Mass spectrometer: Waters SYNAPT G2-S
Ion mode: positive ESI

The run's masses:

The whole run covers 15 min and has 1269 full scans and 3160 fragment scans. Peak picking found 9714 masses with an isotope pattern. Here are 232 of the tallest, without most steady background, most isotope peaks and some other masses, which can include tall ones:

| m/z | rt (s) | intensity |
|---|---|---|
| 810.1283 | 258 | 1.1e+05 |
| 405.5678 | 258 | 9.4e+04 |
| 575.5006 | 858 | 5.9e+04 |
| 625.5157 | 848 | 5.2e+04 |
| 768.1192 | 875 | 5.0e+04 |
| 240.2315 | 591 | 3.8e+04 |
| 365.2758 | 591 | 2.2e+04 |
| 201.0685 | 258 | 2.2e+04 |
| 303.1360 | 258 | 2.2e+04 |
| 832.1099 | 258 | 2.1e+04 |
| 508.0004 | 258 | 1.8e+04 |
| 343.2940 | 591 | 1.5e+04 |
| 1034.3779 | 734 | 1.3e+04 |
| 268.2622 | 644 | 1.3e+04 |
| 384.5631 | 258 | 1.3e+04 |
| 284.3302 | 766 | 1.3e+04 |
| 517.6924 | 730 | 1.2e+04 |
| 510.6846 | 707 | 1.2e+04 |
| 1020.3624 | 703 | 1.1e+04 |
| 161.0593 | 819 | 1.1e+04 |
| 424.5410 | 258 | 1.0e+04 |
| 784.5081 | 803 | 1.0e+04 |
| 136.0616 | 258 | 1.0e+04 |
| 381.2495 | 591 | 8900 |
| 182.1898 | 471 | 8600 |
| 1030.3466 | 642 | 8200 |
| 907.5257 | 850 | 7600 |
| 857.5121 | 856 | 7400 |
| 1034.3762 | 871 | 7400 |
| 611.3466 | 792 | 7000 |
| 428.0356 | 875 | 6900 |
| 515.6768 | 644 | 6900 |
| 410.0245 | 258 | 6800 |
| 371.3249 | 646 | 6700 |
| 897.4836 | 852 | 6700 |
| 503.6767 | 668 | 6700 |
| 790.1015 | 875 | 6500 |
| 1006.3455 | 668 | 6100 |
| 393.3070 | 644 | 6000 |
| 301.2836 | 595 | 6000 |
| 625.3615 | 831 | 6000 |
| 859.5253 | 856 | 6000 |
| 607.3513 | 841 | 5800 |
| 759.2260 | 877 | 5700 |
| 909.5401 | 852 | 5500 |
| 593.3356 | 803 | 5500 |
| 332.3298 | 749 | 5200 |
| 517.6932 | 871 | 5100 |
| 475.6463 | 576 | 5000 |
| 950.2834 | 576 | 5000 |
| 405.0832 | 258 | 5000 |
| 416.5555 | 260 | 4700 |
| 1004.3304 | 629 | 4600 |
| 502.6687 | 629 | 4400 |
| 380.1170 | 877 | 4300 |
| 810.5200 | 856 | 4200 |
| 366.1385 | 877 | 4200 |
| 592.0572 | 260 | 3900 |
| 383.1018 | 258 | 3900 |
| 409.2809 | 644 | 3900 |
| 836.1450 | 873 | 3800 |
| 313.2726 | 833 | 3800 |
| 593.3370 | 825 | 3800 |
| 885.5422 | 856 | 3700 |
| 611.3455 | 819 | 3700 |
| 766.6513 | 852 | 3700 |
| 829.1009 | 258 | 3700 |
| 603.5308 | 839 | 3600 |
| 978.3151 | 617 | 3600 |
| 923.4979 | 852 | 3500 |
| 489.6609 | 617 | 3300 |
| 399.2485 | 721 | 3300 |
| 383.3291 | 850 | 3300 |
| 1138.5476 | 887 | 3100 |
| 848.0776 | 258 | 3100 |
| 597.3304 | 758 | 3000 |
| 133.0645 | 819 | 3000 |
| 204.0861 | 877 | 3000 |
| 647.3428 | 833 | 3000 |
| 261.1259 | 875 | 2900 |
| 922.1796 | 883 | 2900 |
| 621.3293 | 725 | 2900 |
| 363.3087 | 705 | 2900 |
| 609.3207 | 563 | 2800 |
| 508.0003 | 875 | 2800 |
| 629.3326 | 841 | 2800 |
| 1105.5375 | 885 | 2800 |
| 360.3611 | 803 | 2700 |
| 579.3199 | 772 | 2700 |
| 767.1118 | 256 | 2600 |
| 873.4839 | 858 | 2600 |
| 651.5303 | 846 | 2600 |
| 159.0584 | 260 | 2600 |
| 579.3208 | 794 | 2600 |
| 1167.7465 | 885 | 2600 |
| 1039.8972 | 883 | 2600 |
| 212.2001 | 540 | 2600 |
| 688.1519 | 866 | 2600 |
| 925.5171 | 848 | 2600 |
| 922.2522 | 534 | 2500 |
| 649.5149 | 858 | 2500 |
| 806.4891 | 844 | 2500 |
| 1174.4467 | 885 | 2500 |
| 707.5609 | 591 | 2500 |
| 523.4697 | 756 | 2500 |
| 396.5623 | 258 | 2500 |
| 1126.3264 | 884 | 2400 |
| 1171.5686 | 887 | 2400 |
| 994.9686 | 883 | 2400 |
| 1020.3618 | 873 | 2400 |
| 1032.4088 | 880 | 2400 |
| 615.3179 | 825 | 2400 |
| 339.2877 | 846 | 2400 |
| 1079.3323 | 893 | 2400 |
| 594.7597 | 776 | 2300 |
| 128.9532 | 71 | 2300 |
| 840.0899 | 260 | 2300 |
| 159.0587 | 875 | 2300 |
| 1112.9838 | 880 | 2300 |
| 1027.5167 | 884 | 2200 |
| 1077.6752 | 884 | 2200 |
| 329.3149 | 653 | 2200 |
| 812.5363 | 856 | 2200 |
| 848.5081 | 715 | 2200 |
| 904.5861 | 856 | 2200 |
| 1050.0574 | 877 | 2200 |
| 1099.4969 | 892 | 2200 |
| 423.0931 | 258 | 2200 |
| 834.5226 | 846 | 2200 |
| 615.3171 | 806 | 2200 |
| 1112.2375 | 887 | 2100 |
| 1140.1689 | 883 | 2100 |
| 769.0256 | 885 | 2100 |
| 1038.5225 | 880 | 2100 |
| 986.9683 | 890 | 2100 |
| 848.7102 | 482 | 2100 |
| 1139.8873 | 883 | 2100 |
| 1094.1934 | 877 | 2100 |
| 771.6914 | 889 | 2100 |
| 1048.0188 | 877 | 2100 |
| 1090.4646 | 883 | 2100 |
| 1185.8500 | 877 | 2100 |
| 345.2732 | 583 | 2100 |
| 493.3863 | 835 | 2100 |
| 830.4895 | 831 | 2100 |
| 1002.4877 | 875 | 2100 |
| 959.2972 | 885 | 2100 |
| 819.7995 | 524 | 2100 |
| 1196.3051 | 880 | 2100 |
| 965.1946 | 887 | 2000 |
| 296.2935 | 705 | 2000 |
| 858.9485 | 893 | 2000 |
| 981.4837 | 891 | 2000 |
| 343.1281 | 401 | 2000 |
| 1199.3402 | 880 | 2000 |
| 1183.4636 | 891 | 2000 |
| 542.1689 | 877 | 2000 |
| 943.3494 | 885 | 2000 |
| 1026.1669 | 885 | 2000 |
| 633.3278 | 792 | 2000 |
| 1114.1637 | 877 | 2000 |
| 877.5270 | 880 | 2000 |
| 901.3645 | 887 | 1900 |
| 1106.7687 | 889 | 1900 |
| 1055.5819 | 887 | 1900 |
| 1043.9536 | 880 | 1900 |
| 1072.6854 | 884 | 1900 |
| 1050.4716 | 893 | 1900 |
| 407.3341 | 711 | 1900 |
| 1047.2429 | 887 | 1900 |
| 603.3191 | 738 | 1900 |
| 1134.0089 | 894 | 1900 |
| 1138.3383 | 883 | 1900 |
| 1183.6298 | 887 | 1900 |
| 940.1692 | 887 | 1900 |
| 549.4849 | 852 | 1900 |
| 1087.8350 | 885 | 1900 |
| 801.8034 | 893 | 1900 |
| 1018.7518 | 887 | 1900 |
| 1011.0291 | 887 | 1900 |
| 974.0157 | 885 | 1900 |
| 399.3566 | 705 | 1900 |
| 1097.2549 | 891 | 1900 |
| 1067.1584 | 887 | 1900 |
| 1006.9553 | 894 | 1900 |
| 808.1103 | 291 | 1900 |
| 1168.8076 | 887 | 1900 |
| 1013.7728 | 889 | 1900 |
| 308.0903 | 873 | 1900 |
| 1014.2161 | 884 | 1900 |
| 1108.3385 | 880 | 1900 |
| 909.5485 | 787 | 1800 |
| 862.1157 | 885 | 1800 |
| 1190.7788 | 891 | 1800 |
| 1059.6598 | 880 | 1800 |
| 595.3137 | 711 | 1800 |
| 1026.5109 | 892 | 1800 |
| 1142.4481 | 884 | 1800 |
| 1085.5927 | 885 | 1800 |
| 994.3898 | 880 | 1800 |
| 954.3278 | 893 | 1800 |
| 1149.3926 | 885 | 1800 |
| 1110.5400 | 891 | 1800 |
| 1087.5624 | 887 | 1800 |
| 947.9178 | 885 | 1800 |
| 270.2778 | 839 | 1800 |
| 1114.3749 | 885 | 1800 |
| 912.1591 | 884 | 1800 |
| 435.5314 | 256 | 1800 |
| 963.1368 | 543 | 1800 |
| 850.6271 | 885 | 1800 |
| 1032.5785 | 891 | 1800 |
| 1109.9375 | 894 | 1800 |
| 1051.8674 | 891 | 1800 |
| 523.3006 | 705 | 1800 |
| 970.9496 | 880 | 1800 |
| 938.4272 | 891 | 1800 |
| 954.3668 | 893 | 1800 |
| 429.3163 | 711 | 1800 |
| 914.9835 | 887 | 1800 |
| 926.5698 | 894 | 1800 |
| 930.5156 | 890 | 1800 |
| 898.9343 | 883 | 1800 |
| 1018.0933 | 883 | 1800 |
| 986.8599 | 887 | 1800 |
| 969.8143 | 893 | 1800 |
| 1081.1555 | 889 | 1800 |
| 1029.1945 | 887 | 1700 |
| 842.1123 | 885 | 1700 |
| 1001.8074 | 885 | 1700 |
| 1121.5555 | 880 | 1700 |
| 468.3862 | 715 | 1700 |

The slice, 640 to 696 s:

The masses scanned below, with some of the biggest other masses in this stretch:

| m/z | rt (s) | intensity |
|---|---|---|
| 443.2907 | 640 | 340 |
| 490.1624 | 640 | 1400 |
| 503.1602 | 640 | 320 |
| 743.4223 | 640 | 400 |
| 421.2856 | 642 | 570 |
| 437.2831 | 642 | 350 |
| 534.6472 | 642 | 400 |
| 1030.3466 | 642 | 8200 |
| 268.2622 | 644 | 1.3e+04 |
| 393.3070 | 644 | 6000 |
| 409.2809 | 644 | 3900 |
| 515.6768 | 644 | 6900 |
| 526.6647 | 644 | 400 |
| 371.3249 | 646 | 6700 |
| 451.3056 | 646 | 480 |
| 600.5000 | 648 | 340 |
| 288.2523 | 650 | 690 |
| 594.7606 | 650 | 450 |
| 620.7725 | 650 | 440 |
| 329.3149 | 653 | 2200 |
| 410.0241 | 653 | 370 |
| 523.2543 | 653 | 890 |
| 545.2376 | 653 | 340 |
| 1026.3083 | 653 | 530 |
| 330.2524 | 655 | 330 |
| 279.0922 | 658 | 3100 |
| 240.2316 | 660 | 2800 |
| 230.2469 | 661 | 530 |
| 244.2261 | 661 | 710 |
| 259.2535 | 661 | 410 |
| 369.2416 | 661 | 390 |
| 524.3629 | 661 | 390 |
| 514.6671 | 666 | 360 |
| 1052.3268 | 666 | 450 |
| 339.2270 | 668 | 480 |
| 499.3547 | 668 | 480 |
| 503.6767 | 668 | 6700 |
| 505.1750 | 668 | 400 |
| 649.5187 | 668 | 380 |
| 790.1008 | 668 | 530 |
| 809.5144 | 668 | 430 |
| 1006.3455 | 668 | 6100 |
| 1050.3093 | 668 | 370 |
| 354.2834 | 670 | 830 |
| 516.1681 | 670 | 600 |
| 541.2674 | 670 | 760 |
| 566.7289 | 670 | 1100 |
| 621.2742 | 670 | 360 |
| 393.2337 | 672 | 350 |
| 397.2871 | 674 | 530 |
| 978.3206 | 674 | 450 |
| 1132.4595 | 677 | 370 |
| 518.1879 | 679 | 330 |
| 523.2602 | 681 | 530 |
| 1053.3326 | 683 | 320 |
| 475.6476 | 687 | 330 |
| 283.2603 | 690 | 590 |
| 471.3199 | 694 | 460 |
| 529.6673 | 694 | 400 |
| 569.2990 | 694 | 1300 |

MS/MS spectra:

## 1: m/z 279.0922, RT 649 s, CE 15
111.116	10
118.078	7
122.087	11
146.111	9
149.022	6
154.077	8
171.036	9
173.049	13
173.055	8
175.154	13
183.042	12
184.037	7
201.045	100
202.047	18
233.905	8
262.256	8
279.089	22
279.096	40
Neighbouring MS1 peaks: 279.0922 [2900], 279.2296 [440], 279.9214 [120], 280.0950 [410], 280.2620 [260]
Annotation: Triphenylphosphine oxide, O=P(c1ccccc1)(c1ccccc1)c1ccccc1; C18H15OP, [M+H]+. No standard was run. Class: Benzene and substituted derivatives.
Ranked candidates for C18H15OP [M+H]+: Triphenylphosphine oxide, O=P(c1ccccc1)(c1ccccc1)c1ccccc1 100%; something else 0%
Assigned peaks: 201.045 = C12H10OP+

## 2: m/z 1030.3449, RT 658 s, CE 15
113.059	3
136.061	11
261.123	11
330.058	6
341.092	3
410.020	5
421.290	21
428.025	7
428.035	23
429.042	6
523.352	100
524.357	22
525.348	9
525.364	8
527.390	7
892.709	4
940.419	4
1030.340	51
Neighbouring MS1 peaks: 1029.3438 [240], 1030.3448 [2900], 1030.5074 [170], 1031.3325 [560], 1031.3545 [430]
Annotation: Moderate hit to Linoleoyl-CoA, C1(COP(=O)(O)OP(=O)(O)OCC(C)(C)C(O)C(O)=NCCC(O)=NCCSC(=O)CCCCCCCC=CCC=CCCCCC)OC(n2cnc3c(N)ncnc32)C(O)C1OP(=O)(O)O; C39H66N7O17P3S as [M+H]+. The formula is firmer than the structure. Chain isomers are possible. Belongs to Fatty Acyls.

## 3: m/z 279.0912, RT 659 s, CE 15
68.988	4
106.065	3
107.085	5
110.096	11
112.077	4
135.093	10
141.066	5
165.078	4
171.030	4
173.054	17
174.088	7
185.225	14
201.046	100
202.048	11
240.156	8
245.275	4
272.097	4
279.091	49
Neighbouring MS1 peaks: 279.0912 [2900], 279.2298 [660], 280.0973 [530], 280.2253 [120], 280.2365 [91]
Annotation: Triphenylphosphine oxide, O=P(c1ccccc1)(c1ccccc1)c1ccccc1; C18H15OP, [M+H]+. No standard was run. Class: Benzene and substituted derivatives.
Ranked candidates for C18H15OP [M+H]+: Triphenylphosphine oxide, O=P(c1ccccc1)(c1ccccc1)c1ccccc1 100%; something else 0%
Assigned peaks: 279.091 = C18H16OP+ precursor; 201.046 = C12H10OP+

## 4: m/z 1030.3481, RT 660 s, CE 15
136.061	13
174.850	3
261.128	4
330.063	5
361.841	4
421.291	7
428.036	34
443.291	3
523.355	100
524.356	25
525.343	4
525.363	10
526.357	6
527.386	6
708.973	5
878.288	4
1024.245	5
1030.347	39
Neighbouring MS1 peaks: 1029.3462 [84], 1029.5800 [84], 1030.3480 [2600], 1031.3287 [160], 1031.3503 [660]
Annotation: Level 3: C39H66N7O17P3S | [M+H]+ | Linoleoyl-CoA or isomer | CCCCCC=CCC=CCCCCCCCC(=O)SCCN=C(O)CCN=C(O)C(O)C(C)(C)COP(=O)(O)OP(=O)(O)OCC1OC(n2cnc3c(N)ncnc32)C(O)C1OP(=O)(O)O Chain isomers are possible. Compound class: Lipids and lipid-like molecules / Fatty Acyls.

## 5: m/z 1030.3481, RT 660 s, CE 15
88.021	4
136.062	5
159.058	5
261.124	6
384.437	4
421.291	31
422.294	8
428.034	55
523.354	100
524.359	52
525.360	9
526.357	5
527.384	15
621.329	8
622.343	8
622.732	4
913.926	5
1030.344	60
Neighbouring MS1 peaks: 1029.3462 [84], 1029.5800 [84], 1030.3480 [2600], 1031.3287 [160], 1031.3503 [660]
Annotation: [M+H]+ of C39H66N7O17P3S. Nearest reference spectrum Linoleoyl-CoA, CCCCCC=CCC=CCCCCCCCC(=O)SCCN=C(O)CCN=C(O)C(O)C(C)(C)COP(=O)(O)OP(=O)(O)OCC1OC(n2cnc3c(N)ncnc32)C(O)C1OP(=O)(O)O; the fit is partial, so an isomer is as likely. Chain, branch and double-bond positions are not determined. Compound class: Lipids and lipid-like molecules > Fatty Acyls.

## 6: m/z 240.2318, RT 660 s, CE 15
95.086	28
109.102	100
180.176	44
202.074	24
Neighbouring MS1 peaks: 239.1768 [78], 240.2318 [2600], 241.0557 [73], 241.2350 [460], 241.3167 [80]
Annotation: Ion formula C15H30NO+; adduct and structure open.
Assigned peaks: 109.102 = C8H13+; 95.086 = C7H11+

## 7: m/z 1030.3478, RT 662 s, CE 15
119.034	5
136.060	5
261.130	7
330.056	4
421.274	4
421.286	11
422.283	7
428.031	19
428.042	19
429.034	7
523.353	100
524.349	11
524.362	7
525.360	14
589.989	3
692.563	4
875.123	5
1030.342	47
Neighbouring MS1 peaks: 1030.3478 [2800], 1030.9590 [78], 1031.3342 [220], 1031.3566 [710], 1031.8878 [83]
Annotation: [M+H]+ of C39H66N7O17P3S. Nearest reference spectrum Linoleoyl-CoA, CCCCCC=CCC=CCCCCCCCC(=O)SCCN=C(O)CCN=C(O)C(O)C(C)(C)COP(=O)(O)OP(=O)(O)OCC1OC(n2cnc3c(N)ncnc32)C(O)C1OP(=O)(O)O; the fit is partial, so an isomer is as likely. Branching and double-bond position are not determined by this spectrum. (Fatty Acyls)

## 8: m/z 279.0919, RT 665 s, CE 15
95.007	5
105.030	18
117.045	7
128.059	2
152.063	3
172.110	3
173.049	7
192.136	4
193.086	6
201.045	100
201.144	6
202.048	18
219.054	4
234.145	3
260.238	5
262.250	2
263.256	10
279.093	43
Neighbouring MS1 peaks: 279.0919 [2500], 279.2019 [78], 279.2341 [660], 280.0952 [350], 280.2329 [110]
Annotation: Triphenylphosphine oxide, O=P(c1ccccc1)(c1ccccc1)c1ccccc1; C18H15OP, [M+H]+. No standard was run. Class: Benzene and substituted derivatives.
Ranked candidates for C18H15OP [M+H]+: Triphenylphosphine oxide, O=P(c1ccccc1)(c1ccccc1)c1ccccc1 100%; something else 0%
Assigned peaks: 279.093 = C18H16OP+ precursor; 201.045 = C12H10OP+

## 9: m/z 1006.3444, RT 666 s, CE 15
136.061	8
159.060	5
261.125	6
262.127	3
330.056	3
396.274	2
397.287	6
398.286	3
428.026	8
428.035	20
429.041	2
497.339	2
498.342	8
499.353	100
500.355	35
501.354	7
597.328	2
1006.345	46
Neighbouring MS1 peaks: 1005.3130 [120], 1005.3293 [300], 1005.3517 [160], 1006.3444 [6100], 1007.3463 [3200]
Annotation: [M+H]+ of C37H66N7O17P3S: Palmityl-CoA, CCCCCCCCCCCCCCCC(=O)SCCNC(=O)CCNC(=O)C(O)C(C)(C)COP(=O)(O)OP(=O)(O)OCC1OC(n2cnc3c(N)ncnc32)C(O)C1OP(=O)(O)O, or an isomer much like it. Class: Fatty Acyls.
Ranked candidates for C37H66N7O17P3S [M+H]+: Palmityl-CoA, CCCCCCCCCCCCCCCC(=O)SCCNC(=O)CCNC(=O)C(O)C(C)(C)COP(=O)(O)OP(=O)(O)OCC1OC(n2cnc3c(N)ncnc32)C(O)C1OP(=O)(O)O 23%; methylpentadecanoyl-CoA, CCCCCCCCCCCCCC(C)C(=O)SCCNC(=O)CCNC(=O)C(O)C(C)(C)COP(=O)(O)OP(=O)(O)OCC1OC(n2cnc3c(N)ncnc32)C(O)C1OP(=O)(O)O 7%; CCCCCCCCCC(C)CCCCC(=O)SCCNC(=O)CCNC(=O)C(O)C(C)(C)COP(=O)(O)OP(=O)(O)OCC1OC(n2cnc3c(N)ncnc32)C(O)C1OP(=O)(O)O 4%; CCCC(C)CCCCCCCCCCC(=O)SCCNC(=O)CCNC(=O)C(O)C(C)(C)COP(=O)(O)OP(=O)(O)OCC1OC(n2cnc3c(N)ncnc32)C(O)C1OP(=O)(O)O 3%; something else 63%
Assigned peaks: 1006.345 = C37H67N7O17P3S+ precursor; 159.060 = C6H11N2OS+

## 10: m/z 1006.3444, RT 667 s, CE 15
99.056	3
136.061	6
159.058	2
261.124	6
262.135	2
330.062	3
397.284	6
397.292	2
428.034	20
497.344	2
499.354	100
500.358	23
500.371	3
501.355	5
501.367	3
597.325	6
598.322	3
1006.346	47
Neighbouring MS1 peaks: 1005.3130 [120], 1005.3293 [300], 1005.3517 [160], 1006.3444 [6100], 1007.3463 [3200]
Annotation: [M+H]+ of C37H66N7O17P3S: Palmityl-CoA, CCCCCCCCCCCCCCCC(=O)SCCNC(=O)CCNC(=O)C(O)C(C)(C)COP(=O)(O)OP(=O)(O)OCC1OC(n2cnc3c(N)ncnc32)C(O)C1OP(=O)(O)O, or an isomer much like it. Class: Fatty Acyls.
Ranked candidates for C37H66N7O17P3S [M+H]+: Palmityl-CoA, CCCCCCCCCCCCCCCC(=O)SCCNC(=O)CCNC(=O)C(O)C(C)(C)COP(=O)(O)OP(=O)(O)OCC1OC(n2cnc3c(N)ncnc32)C(O)C1OP(=O)(O)O 23%; methylpentadecanoyl-CoA, CCCCCCCCCCCCCC(C)C(=O)SCCNC(=O)CCNC(=O)C(O)C(C)(C)COP(=O)(O)OP(=O)(O)OCC1OC(n2cnc3c(N)ncnc32)C(O)C1OP(=O)(O)O 7%; CCCCCCCCCC(C)CCCCC(=O)SCCNC(=O)CCNC(=O)C(O)C(C)(C)COP(=O)(O)OP(=O)(O)OCC1OC(n2cnc3c(N)ncnc32)C(O)C1OP(=O)(O)O 4%; CCCC(C)CCCCCCCCCCC(=O)SCCNC(=O)CCNC(=O)C(O)C(C)(C)COP(=O)(O)OP(=O)(O)OCC1OC(n2cnc3c(N)ncnc32)C(O)C1OP(=O)(O)O 3%; something else 63%

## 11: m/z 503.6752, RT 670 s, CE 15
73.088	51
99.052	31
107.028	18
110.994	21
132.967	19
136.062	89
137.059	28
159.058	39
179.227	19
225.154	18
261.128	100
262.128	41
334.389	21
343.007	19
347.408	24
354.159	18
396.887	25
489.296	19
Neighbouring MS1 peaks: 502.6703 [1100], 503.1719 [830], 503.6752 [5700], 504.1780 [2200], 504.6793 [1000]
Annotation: Reads as multiply charged ion. This ion alone may not settle the call.

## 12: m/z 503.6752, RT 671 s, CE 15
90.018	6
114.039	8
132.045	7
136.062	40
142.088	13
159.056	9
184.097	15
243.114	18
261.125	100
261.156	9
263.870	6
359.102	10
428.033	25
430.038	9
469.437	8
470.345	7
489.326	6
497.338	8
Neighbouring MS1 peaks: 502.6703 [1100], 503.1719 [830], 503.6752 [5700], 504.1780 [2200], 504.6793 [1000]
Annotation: Reads as multiply charged ion. This ion alone may not settle the call.

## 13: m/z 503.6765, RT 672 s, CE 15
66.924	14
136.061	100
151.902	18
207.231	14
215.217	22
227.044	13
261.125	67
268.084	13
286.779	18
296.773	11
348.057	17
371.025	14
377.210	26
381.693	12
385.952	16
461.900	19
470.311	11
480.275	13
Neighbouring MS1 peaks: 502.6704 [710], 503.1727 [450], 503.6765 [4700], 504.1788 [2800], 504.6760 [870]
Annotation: Reads as multiply charged ion. This ion alone may not settle the call. The spectrum may be mixed.

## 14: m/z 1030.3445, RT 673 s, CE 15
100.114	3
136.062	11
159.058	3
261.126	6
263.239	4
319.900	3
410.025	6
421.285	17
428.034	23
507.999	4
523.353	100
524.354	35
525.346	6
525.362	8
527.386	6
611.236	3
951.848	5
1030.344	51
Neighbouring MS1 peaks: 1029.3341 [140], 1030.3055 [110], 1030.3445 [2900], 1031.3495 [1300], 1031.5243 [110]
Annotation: Ion formula C39H67N7O17P3S+; adduct and structure open. Much of the strong signal is not assigned to this ion.

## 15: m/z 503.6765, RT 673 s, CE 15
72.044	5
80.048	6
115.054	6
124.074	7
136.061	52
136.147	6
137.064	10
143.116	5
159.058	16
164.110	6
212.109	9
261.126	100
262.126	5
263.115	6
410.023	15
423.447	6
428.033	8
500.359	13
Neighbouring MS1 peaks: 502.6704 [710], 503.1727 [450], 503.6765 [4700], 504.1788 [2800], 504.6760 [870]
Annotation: Reads as multiply charged ion. This ion alone may not settle the call. The spectrum may be mixed.

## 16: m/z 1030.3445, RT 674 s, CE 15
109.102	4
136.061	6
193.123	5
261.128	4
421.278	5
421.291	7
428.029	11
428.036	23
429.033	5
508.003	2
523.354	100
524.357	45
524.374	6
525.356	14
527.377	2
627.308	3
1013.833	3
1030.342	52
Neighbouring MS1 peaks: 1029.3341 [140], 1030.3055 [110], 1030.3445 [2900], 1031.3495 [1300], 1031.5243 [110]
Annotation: Ion formula C39H67N7O17P3S+; adduct and structure open. Much of the strong signal is not assigned to this ion.

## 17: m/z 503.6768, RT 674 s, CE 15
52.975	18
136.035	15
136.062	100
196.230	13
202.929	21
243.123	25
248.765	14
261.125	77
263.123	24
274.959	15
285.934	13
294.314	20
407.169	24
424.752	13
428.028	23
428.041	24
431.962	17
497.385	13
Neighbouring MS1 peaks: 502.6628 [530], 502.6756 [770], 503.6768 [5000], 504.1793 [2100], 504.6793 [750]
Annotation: Reads as multiply charged ion. This ion alone may not settle the call.

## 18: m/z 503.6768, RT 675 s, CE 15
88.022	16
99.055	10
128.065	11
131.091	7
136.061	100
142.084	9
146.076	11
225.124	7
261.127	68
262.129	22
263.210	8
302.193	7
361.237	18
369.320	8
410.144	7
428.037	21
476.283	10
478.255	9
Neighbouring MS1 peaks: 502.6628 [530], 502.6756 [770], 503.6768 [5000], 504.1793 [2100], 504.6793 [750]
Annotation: Reads as multiply charged ion. This ion alone may not settle the call.

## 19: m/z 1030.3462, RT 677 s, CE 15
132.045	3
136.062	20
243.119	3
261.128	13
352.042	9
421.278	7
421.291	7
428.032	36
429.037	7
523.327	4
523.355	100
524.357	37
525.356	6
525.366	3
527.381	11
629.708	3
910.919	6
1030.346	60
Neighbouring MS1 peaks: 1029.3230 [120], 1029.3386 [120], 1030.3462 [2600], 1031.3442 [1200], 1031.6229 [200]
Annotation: Ion formula C39H67N7O17P3S+; adduct and structure open. Much of the strong signal is not assigned to this ion.

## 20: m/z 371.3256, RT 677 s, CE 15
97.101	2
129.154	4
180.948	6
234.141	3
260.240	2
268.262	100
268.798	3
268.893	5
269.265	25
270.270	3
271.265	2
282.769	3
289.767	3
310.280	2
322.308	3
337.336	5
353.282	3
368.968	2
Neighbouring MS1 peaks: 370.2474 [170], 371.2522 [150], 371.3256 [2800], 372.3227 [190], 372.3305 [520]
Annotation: Tentative composition C21H43N2O3+. A better scan would help confirm this.
Assigned peaks: 268.262 = C17H34NO+

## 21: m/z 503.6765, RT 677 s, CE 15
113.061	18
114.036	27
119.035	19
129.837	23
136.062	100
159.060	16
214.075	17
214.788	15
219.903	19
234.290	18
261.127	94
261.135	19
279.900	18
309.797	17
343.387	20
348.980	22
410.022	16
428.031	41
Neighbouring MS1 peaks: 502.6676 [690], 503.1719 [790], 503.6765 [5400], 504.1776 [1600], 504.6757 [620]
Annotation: Reads as multiply charged ion. This ion alone may not settle the call.

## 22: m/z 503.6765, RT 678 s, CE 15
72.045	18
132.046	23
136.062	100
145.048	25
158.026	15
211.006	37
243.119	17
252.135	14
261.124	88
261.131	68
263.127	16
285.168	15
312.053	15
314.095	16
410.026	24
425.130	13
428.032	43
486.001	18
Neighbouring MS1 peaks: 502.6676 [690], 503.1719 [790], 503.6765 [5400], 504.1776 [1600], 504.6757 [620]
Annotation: Reads as multiply charged ion. This ion alone may not settle the call.

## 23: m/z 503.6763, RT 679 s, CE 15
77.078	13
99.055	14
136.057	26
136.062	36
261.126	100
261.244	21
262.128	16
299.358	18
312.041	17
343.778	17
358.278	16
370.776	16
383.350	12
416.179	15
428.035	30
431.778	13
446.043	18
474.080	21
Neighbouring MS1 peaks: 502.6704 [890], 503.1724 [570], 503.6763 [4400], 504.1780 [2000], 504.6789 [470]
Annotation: Reads as multiply charged ion. This ion alone may not settle the call.

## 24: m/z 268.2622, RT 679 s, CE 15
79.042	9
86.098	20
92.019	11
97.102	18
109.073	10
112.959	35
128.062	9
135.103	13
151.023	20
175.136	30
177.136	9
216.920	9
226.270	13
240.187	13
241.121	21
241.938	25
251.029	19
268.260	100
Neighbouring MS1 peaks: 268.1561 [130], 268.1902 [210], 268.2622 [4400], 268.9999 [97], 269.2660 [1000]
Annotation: Elutes with scan 20, whose fragments include this mass, so it may be a piece formed before the scan. Without that clue: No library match. No confident formula.

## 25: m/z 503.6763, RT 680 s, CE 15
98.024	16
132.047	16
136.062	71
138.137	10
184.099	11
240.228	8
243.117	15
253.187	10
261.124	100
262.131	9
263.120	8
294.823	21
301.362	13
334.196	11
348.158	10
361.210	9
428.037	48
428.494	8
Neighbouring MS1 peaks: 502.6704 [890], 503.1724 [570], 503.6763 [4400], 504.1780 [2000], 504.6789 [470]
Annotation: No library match. No confident formula.

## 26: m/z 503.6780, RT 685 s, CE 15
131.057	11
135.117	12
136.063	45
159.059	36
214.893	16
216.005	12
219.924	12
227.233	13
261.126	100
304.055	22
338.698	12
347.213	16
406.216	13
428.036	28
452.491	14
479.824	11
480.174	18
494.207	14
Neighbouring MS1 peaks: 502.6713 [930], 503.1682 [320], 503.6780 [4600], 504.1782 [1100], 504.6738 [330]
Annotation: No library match. No confident formula.

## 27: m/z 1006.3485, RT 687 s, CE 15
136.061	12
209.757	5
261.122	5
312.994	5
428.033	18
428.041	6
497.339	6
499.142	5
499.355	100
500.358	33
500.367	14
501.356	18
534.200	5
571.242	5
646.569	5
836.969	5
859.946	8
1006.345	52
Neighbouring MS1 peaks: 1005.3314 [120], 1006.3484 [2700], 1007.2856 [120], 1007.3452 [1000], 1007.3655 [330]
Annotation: Ion C37H67N7O17P3S+, likely [M+H]+ of C37H66N7O17P3S; structure open. Class: Fatty Acyls.
Ranked candidates for C37H66N7O17P3S [M+H]+: isopalmitoyl-CoA, CC(C)CCCCCCCCCCCCC(=O)SCCNC(=O)CCNC(=O)C(O)C(C)(C)COP(=O)(O)OP(=O)(O)OCC1OC(n2cnc3c(N)ncnc32)C(O)C1OP(=O)(O)O 19%; Palmityl-CoA, CCCCCCCCCCCCCCCC(=O)SCCNC(=O)CCNC(=O)C(O)C(C)(C)COP(=O)(O)OP(=O)(O)OCC1OC(n2cnc3c(N)ncnc32)C(O)C1OP(=O)(O)O 14%; methylpentadecanoyl-CoA, CCCCCCCCCCCCCC(C)C(=O)SCCNC(=O)CCNC(=O)C(O)C(C)(C)COP(=O)(O)OP(=O)(O)OCC1OC(n2cnc3c(N)ncnc32)C(O)C1OP(=O)(O)O 7%; CCCCCCCCCCCCCCCC(=O)OC(C(=O)NCCC(=O)NCCS)C(C)(C)COP(=O)(O)OP(=O)(O)OCC1OC(n2cnc3c(N)ncnc32)C(O)C1OP(=O)(O)O 4%; CCCCCCCCCCCCCCC(=O)CSCCNC(=O)CCNC(=O)C(O)C(C)(C)COP(=O)(O)OP(=O)(O)OCC1OC(n2cnc3c(N)ncnc32)C(O)C1OP(=O)(O)O 4%; something else 52%

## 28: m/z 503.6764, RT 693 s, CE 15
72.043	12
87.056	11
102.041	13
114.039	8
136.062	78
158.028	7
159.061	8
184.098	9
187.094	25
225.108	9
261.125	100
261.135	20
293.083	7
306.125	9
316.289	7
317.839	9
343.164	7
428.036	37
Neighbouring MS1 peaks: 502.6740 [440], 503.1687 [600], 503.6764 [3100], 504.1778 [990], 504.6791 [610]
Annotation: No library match. No confident formula.

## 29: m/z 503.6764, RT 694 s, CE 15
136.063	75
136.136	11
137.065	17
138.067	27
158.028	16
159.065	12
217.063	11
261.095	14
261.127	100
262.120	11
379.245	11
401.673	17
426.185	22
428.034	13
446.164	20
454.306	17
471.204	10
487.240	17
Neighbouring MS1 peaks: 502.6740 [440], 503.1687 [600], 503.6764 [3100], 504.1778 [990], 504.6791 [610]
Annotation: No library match. No confident formula.

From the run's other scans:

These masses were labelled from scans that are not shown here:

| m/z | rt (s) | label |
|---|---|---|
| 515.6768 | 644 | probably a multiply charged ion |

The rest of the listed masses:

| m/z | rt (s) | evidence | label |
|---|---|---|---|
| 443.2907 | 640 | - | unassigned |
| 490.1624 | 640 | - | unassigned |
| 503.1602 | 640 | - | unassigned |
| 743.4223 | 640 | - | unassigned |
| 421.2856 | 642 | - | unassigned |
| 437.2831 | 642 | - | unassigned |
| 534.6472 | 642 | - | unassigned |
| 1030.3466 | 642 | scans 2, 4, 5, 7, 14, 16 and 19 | tentatively Linoleoyl-CoA or an isomer, C39H66N7O17P3S [M+H]+ |
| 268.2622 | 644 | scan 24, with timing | probably an in-source fragment of the molecule that gives 371.3249 (tentatively C21H42N2O3) |
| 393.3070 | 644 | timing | probably [M+Na]+ of the molecule that gives 371.3249 (tentatively C21H42N2O3) |
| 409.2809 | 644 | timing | probably [M+K]+ of the molecule that gives 371.3249 (tentatively C21H42N2O3) |
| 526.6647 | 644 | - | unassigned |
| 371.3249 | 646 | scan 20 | tentatively C21H43N2O3+, which with 393.3070, 409.2809 and 268.2622 fits [M+H]+ of C21H42N2O3 |
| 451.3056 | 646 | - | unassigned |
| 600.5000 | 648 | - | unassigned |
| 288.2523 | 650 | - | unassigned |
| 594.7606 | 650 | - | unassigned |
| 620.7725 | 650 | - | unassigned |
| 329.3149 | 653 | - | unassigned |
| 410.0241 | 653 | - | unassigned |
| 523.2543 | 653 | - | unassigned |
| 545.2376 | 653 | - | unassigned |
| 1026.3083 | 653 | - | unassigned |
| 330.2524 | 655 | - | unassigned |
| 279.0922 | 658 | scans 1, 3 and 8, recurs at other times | Triphenylphosphine oxide, C18H15OP [M+H]+, usually a lab contaminant (perhaps background, or a peak's tail) |
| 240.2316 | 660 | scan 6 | C15H30NO+ |
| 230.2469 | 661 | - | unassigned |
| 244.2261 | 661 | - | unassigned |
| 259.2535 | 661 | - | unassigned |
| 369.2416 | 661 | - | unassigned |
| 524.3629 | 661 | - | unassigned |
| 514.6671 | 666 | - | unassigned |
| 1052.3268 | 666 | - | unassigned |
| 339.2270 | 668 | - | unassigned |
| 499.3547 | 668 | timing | probably an in-source fragment of the molecule that gives 1006.3455 (Palmityl-CoA or an isomer) |
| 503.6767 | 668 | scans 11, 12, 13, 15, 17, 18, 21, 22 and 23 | probably a multiply charged ion |
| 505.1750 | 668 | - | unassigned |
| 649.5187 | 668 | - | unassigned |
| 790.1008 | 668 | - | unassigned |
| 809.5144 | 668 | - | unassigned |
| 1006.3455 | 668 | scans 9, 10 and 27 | Palmityl-CoA or an isomer, C37H66N7O17P3S [M+H]+ |
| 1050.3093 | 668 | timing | probably [M+2Na-H]+ of the molecule that gives 1006.3455 (Palmityl-CoA or an isomer) |
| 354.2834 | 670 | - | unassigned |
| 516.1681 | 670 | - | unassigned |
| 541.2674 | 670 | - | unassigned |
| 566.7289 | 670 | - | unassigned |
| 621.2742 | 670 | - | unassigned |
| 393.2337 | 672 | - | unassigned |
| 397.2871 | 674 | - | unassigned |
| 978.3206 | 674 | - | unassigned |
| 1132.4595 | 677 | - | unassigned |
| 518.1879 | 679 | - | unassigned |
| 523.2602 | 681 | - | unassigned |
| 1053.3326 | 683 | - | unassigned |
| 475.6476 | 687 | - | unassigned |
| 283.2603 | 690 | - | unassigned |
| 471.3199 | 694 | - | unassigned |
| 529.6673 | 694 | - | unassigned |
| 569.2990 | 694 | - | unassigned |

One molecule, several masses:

- At 646 s, 4 masses probably come from one molecule, C21H42N2O3: 371.3249 [M+H]+, 393.3070 [M+Na]+, 409.2809 [M+K]+ and 268.2622 fragment.
- At 668 s, 3 masses probably come from one molecule, Palmityl-CoA or an isomer (C37H66N7O17P3S): 1006.3455 [M+H]+, 1050.3093 [M+2Na-H]+ and 499.3547 fragment.